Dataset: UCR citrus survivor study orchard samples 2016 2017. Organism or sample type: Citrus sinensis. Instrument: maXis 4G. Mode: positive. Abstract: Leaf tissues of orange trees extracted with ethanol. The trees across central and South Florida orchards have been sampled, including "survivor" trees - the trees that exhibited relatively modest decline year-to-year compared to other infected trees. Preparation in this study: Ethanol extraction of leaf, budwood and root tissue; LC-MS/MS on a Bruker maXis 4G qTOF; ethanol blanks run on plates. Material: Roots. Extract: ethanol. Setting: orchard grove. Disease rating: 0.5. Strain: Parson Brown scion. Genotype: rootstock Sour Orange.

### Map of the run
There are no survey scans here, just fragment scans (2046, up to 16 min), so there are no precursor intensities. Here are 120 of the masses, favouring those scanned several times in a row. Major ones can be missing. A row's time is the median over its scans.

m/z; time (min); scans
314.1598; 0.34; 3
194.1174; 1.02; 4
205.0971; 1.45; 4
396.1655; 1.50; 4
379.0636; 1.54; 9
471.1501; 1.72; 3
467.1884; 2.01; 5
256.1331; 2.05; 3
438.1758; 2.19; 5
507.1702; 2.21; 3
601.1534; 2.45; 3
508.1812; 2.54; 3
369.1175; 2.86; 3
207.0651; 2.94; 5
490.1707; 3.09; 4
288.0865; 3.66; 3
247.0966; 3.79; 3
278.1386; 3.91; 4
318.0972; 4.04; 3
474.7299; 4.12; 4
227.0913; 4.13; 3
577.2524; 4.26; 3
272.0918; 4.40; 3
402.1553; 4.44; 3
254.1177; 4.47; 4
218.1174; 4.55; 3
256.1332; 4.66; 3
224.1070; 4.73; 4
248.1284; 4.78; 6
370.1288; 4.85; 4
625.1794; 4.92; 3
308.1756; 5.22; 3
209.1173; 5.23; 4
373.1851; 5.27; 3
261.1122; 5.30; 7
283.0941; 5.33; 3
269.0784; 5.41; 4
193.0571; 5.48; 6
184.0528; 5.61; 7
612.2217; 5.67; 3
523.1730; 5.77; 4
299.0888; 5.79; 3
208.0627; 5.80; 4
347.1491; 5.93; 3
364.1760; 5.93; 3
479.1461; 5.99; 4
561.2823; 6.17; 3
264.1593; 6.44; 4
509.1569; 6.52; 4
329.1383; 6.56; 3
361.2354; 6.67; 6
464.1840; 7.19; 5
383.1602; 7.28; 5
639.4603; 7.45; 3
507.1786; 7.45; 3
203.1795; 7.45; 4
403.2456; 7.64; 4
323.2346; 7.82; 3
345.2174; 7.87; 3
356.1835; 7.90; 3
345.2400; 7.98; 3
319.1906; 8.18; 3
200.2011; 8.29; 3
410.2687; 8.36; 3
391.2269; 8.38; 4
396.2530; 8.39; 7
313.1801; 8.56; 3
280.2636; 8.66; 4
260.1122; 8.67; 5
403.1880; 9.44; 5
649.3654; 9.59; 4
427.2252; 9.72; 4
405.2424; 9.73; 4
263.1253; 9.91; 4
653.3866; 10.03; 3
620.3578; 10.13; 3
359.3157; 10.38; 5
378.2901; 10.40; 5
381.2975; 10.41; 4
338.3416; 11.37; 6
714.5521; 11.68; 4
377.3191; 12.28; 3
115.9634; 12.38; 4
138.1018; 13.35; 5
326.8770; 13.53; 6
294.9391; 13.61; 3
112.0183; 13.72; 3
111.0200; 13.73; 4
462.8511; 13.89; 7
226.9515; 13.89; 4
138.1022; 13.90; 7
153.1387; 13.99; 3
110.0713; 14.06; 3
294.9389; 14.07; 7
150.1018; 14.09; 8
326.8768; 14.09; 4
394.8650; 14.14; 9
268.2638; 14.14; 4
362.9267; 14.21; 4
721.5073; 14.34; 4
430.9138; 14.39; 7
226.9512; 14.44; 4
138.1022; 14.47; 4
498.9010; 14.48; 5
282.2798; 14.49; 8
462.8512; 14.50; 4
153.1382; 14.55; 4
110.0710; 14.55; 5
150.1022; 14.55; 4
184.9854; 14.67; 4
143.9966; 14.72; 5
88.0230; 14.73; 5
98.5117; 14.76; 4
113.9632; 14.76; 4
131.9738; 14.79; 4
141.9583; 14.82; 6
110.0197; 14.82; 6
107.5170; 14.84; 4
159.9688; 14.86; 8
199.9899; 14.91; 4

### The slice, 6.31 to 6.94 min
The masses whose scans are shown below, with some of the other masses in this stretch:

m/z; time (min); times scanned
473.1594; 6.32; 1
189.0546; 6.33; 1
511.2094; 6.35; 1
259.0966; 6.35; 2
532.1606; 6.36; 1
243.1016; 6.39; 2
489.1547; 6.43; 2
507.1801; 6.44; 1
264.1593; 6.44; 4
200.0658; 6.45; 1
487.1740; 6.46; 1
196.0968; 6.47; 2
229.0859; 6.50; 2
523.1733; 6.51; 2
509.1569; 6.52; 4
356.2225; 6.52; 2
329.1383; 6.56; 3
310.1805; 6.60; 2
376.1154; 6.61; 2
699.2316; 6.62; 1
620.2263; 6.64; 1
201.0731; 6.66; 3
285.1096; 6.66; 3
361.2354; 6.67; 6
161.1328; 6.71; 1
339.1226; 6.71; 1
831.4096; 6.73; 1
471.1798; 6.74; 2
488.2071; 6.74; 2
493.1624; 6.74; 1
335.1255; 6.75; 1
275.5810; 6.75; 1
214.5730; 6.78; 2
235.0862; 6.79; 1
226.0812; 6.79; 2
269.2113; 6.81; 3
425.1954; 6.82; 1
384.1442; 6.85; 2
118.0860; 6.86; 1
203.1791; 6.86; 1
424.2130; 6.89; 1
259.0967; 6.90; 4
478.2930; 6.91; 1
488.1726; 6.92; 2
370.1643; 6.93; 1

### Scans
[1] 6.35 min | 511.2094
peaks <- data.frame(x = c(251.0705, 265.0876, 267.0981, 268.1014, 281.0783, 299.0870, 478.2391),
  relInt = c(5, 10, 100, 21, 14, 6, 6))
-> Ion formula C30H32NaO6+; adduct and structure open.
Peak assignments:
  299.0870 = C15H16NaO5+
  267.0981 = C15H16NaO3+
  265.0876 = C17H13O3+
  251.0705 = C16H11O3+

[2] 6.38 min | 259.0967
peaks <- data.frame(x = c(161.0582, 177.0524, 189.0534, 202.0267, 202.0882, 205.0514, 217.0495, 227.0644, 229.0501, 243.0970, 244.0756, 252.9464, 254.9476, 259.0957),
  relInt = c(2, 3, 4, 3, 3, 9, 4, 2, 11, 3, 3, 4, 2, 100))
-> Ion formula C15H15O4+; adduct and structure open.

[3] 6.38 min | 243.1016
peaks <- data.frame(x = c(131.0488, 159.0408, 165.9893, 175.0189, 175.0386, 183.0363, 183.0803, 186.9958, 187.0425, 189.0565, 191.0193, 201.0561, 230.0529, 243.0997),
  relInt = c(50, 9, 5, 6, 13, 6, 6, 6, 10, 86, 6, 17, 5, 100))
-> Ion formula C15H15O3+; adduct and structure open.

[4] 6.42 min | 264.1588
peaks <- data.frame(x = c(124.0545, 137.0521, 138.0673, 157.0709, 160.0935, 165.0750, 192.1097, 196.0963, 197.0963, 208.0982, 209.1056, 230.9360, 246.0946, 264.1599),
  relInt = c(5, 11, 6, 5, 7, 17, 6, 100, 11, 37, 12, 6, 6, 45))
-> Tentative composition C15H22NO3+.
Peak assignments:
  264.1599 = C15H22NO3+ precursor
  208.0982 = C11H14NO3+ loss of C4H8
  197.0963 = C14H13O+
  196.0963 = C10H14NO3+ loss of C5H8

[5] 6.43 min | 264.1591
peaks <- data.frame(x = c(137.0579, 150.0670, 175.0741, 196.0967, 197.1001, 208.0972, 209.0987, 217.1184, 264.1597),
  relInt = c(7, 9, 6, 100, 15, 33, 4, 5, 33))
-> Ion C15H22NO3+, likely [M+H]+ of C15H21NO3; structure open.
Peak assignments:
  264.1597 = C15H22NO3+ precursor
  208.0972 = C11H14NO3+ loss of C4H8
  196.0967 = C10H14NO3+ loss of C5H8
  175.0741 = C11H11O2+ loss of C4H11NO

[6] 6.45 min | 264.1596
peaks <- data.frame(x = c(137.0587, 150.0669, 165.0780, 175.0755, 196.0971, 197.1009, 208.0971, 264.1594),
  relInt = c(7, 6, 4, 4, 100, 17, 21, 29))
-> Ion C15H22NO3+, likely [M+H]+ of C15H21NO3; structure open.
Peak assignments:
  264.1594 = C15H22NO3+ precursor
  208.0971 = C11H14NO3+ loss of C4H8
  196.0971 = C10H14NO3+ loss of C5H8
  175.0755 = C11H11O2+ loss of C4H11NO
  137.0587 = C8H9O2+

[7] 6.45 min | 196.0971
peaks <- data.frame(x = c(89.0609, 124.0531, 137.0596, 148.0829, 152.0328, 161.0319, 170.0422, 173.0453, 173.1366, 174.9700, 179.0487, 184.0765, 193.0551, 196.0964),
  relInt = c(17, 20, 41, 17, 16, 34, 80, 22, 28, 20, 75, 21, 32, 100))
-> Tentative composition C10H14NO3+. Some main peaks are unassigned, so the spectrum may be mixed.

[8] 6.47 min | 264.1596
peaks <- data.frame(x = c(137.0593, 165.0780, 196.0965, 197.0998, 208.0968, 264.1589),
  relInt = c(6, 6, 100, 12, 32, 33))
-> Ion formula C15H22NO3+; adduct and structure open.
Peak assignments:
  264.1589 = C15H22NO3+ precursor
  208.0968 = C11H14NO3+ loss of C4H8
  196.0965 = C10H14NO3+ loss of C5H8
  137.0593 = C8H9O2+

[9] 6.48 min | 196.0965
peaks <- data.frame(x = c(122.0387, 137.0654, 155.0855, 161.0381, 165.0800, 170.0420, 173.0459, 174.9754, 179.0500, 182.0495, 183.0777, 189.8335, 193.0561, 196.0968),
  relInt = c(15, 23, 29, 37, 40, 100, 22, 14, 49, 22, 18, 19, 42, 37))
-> Tentative composition C10H14NO3+. Some main peaks are unassigned, so the spectrum may be mixed.

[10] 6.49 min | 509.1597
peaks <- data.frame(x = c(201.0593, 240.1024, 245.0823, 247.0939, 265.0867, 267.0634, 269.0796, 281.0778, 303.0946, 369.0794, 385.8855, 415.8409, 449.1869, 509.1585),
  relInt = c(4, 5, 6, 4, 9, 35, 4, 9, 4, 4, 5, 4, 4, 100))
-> Tentative composition C29H26NaO7+. This scan alone may not settle the call.
Peak assignments:
  509.1585 = C29H26NaO7+ precursor
  281.0778 = C15H14NaO4+
  265.0867 = C17H13O3+
  245.0823 = C14H13O4+

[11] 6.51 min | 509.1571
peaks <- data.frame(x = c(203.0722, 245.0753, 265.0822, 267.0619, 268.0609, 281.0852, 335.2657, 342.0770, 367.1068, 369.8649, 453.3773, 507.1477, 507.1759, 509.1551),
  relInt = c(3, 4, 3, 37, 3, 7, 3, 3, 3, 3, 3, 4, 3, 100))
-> Tentative composition C29H26NaO7+. This scan alone may not settle the call.
Peak assignments:
  509.1551 = C29H26NaO7+ precursor
  267.0619 = C14H12NaO4+
  265.0822 = C15H14NaO3+

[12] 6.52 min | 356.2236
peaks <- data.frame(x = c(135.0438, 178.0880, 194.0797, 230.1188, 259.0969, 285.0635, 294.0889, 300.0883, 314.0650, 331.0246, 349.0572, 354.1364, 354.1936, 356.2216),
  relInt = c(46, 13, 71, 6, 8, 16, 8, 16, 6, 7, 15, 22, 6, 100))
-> Tentative composition C22H30NO3+. This scan alone may not settle the call.
Peak assignments:
  356.2216 = C22H30NO3+ precursor
  230.1188 = C14H16NO2+
  194.0797 = C10H12NO3+
  135.0438 = C8H7O2+

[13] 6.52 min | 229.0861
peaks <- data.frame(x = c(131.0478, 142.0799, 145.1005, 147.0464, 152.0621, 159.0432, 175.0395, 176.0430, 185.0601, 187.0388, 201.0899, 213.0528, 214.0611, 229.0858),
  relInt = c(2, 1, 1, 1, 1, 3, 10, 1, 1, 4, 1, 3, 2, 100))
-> Ion formula C14H13O3+; adduct and structure open.
Peak assignments:
  229.0858 = C14H13O3+ precursor
  213.0528 = C13H9O3+ loss of CH4
  201.0899 = C13H13O2+ loss of CO
  187.0388 = C11H7O3+ loss of C3H6
  185.0601 = C12H9O2+ loss of C2H4O
  175.0395 = C10H7O3+ loss of C4H6
  159.0432 = C10H7O2+ loss of C4H6O
  145.1005 = C11H13+ loss of C3O3
  131.0478 = C9H7O+ loss of C5H6O2

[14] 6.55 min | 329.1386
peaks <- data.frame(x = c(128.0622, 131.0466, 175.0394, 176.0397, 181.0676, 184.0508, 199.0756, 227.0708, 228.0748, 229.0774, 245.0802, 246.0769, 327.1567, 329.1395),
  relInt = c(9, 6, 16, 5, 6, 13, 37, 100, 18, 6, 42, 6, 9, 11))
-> Ion formula C19H21O5+; adduct and structure open.
Candidates for C19H22O6 [M+H-H2O]+, with the chance of each:
  CC(C)CC(=O)OC1C(O)c2c(ccc3ccc(=O)oc23)OC1(C)C 0.08
  CC(C)CC(=O)OC1c2c(ccc3ccc(=O)oc23)OC(C)(C)C1O 0.05
  not listed 0.87
Peak assignments:
  329.1395 = C19H21O5+ precursor
  245.0802 = C14H13O4+ loss of C5H8O
  227.0708 = C14H11O3+
  199.0756 = C13H11O2+
  175.0394 = C10H7O3+

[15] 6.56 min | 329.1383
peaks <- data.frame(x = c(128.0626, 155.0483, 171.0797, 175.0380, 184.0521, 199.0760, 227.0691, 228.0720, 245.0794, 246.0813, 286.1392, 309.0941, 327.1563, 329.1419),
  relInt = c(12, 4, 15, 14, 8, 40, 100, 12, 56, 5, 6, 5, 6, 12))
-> Ion formula C19H21O5+; adduct and structure open.
Candidates for C19H22O6 [M+H-H2O]+, with the chance of each:
  CC(C)CC(=O)OC1C(O)c2c(ccc3ccc(=O)oc23)OC1(C)C 0.13
  not listed 0.87
Peak assignments:
  245.0794 = C14H13O4+ loss of C5H8O
  227.0691 = C14H11O3+
  199.0760 = C13H11O2+
  175.0380 = C10H7O3+
  171.0797 = C12H11O+
  155.0483 = C11H7O+

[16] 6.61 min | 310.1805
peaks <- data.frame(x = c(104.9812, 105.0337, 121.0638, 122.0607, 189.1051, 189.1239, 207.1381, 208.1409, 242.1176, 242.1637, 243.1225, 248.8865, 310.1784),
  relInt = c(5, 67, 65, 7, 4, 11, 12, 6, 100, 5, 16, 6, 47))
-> Ion formula C20H24NO2+; adduct and structure open. Likely class: Benzene and substituted derivatives.
Peak assignments:
  310.1784 = C20H24NO2+ precursor
  242.1176 = C15H16NO2+ loss of C5H8
  207.1381 = C13H19O2+
  122.0607 = C7H8NO+
  121.0638 = C8H9O+
  105.0337 = C7H5O+

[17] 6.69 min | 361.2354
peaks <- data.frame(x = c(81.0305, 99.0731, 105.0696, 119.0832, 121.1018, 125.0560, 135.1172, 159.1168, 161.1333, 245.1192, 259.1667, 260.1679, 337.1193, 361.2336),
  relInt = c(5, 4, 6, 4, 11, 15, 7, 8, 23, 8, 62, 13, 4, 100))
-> Ion C20H34NaO4+, likely [M+Na]+ of C20H34O4; structure open. Likely class: Prenol lipids.
Peak assignments:
  361.2336 = C20H34NaO4+ precursor
  161.1333 = C12H17+
  159.1168 = C12H15+
  135.1172 = C10H15+
  125.0560 = C5H10NaO2+
  121.1018 = C9H13+
  105.0696 = C8H9+
  81.0305 = C3H6NaO+

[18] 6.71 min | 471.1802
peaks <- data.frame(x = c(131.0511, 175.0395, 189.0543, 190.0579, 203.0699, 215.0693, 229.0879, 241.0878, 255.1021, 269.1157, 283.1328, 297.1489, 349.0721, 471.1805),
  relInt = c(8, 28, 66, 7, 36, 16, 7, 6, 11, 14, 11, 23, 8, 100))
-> Ion C29H27O6+, likely [M+H]+ of C29H26O6; structure open.
Peak assignments:
  471.1805 = C29H27O6+ precursor
  349.0721 = C20H13O6+
  297.1489 = C19H21O3+
  283.1328 = C18H19O3+
  269.1157 = C17H17O3+
  255.1021 = C16H15O3+
  215.0693 = C13H11O3+
  203.0699 = C12H11O3+
  189.0543 = C11H9O3+
  175.0395 = C10H7O3+

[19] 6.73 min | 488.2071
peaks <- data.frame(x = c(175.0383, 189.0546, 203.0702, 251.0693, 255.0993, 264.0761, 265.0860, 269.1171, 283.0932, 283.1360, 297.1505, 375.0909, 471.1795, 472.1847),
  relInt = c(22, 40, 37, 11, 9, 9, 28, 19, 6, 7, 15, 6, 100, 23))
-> Elutes with scan 18, and the two masses fit one molecule, C29H26O6, as [M+H]+ there and [M+NH4]+ here. So this ion is probably C29H30NO6+.
Peak assignments:
  471.1795 = C29H27O6+ loss of NH3
  269.1171 = C17H17O3+
  265.0860 = C17H13O3+
  255.0993 = C16H15O3+
  251.0693 = C16H11O3+
  203.0702 = C12H11O3+
  189.0546 = C11H9O3+
  175.0383 = C10H7O3+

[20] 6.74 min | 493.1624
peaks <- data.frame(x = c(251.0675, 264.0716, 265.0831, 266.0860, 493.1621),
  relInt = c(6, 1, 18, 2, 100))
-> Appears at about the same time as scan 18, and the two masses fit one molecule, C29H26O6, as [M+H]+ there and [M+Na]+ here. So this ion is probably C29H26NaO6+.
Peak assignments:
  493.1621 = C29H26NaO6+ precursor
  251.0675 = C14H12NaO3+

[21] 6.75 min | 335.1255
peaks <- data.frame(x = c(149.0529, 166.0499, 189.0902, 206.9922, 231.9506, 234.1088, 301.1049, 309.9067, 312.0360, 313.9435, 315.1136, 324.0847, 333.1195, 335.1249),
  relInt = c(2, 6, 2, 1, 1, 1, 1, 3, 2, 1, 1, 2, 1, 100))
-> Ion formula C19H20NaO4+; adduct and structure open. This ion alone may not settle the call.

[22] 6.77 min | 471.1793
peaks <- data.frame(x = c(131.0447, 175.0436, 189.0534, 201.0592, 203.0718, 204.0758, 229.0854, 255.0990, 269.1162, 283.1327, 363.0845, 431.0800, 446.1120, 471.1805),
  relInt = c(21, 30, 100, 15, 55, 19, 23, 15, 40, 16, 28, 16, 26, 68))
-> Tentative composition C29H27O6+.
Peak assignments:
  471.1805 = C29H27O6+ precursor
  363.0845 = C21H15O6+
  283.1327 = C18H19O3+
  269.1162 = C17H17O3+
  255.0990 = C16H15O3+
  229.0854 = C14H13O3+
  203.0718 = C12H11O3+
  189.0534 = C11H9O3+

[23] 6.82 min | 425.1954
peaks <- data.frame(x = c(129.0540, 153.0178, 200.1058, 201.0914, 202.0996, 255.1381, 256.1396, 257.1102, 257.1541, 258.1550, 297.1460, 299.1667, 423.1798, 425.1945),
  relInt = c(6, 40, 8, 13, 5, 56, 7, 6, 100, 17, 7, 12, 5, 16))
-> Ion C25H29O6+, likely [M+H]+ of C25H28O6; structure open.
Candidates for C25H28O6 [M+H]+, with the chance of each:
  Sigmoidin A, CC(C)=CCc1cc(C2CC(=O)c3c(O)cc(O)cc3O2)c(CC=C(C)C)c(O)c1O 0.40
  CC(C)=CCc1c(CCC(=O)c2c(O)cc(O)cc2O)cc2c(c1O)OC(C)(C)C=C2 (in silico) 0.03
  CC(C)=CCc1cc(C=CC(=O)c2c(O)cc(O)cc2O)c(CC=C(C)C)c(O)c1O (in silico) 0.03
  not listed 0.54
Peak assignments:
  425.1945 = C25H29O6+ precursor
  297.1460 = C19H21O3+
  257.1541 = C17H21O2+
  255.1381 = C17H19O2+
  201.0914 = C13H13O2+
  153.0178 = C7H5O4+
  129.0540 = C6H9O3+

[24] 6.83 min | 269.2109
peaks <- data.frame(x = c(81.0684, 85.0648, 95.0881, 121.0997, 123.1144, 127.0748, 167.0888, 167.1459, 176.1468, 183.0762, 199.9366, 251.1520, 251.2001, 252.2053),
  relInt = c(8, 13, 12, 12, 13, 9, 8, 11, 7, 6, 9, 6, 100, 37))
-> Ion C16H29O3+, likely [M+H]+ of C16H28O3; structure open.
Candidates for C16H28O3 [M+H]+, with the chance of each:
  NP45, CC1(C)CCCC2(C)C1CCC(C)(O)C2CC(=O)O 0.15
  not listed 0.85
Peak assignments:
  251.2001 = C16H27O2+ loss of H2O
  127.0748 = C7H11O2+
  121.0997 = C9H13+
  85.0648 = C5H9O+
  81.0684 = C6H9+

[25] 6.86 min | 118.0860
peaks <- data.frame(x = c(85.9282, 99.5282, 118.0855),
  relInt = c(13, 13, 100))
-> Ion formula C5H12NO2+; adduct and structure open. This scan alone may not settle the call.

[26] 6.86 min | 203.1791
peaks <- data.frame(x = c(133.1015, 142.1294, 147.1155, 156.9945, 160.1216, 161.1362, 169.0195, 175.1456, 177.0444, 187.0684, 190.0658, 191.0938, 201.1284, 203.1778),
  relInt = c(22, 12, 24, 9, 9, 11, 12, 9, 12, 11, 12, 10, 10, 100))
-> [M+H-H2O]+ of C15H24O; best candidate, uncertain: C=C1CCC(C(C)C)=CC2C1CCC2(C)O.

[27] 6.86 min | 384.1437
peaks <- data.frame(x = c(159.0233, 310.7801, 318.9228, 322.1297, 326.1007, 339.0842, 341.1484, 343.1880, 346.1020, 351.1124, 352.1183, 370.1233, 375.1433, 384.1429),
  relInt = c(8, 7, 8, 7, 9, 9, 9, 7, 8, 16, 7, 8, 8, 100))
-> Tentative composition C21H22NO6+. This scan alone may not settle the call.

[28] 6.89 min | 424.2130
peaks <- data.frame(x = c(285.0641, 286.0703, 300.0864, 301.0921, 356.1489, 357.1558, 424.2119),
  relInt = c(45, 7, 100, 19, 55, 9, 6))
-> Neutral losses: C5H8 to 356.1489. Candidate ion formulas, none certain: C25H30NO5+, score 0.57. Assuming C25H30NO5+: peaks explained: 356.1489 C20H22NO5+, 300.0864 C16H14NO5+.

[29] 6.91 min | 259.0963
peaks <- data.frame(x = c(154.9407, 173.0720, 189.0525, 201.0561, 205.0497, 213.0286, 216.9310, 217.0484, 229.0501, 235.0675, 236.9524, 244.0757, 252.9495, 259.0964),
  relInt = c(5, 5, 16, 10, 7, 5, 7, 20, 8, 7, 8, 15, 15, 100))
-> Ion formula C15H15O4+; adduct and structure open.

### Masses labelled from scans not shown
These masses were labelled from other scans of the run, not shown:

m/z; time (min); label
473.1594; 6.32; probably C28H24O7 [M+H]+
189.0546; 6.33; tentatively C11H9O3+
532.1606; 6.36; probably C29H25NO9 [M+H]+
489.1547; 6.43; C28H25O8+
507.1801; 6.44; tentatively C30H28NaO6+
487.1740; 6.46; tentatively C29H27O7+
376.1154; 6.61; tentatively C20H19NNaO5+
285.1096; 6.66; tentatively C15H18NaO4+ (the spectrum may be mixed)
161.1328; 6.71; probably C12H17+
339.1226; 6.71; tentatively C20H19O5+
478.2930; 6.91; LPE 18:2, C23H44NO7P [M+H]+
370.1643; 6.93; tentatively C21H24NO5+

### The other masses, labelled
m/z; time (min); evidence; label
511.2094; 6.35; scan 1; C30H32NaO6+
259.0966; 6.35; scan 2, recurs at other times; probably C15H15O4+ (perhaps background, or a peak's tail)
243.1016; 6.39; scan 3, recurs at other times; probably C15H15O3+ (perhaps background, or a peak's tail)
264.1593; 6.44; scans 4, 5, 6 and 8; probably C15H21NO3 [M+H]+
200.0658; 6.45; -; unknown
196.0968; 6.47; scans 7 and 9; tentatively C10H14NO3+ (the spectrum may be mixed)
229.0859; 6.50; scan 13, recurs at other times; C14H13O3+ (perhaps background, or a peak's tail)
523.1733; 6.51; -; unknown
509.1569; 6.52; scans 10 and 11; tentatively C29H26NaO7+
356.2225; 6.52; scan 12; tentatively C22H30NO3+
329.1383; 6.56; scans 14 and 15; C19H21O5+
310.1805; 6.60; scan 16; C20H24NO2+
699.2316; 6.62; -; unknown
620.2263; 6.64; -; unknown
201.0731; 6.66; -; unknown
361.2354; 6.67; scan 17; probably C20H34O4 [M+Na]+
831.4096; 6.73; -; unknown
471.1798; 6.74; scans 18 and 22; probably C29H26O6 [M+H]+
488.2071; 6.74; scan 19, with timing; probably [M+NH4]+ of the molecule that gives 471.1798 (C29H26O6)
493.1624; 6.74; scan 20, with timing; probably [M+Na]+ of the molecule that gives 471.1798 (C29H26O6)
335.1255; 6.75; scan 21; probably C19H20NaO4+
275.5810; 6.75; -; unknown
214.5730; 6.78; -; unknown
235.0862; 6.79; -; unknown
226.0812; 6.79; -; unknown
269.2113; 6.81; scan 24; probably C16H28O3 [M+H]+
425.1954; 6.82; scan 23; probably C25H28O6 [M+H]+
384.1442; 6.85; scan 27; tentatively C21H22NO6+
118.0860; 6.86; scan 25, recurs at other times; probably C5H12NO2+ (perhaps background, or a peak's tail)
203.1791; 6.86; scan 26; tentatively C=C1CCC(C(C)C)=CC2C1CCC2(C)O, C15H24O [M+H-H2O]+
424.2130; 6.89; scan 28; unknown
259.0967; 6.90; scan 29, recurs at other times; probably C15H15O4+ (perhaps background, or a peak's tail)
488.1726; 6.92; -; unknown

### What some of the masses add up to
- At 6.74 min, 3 masses probably come from one molecule, C29H26O6: 471.1798 [M+H]+, 493.1624 [M+Na]+ and 488.2071 [M+NH4]+.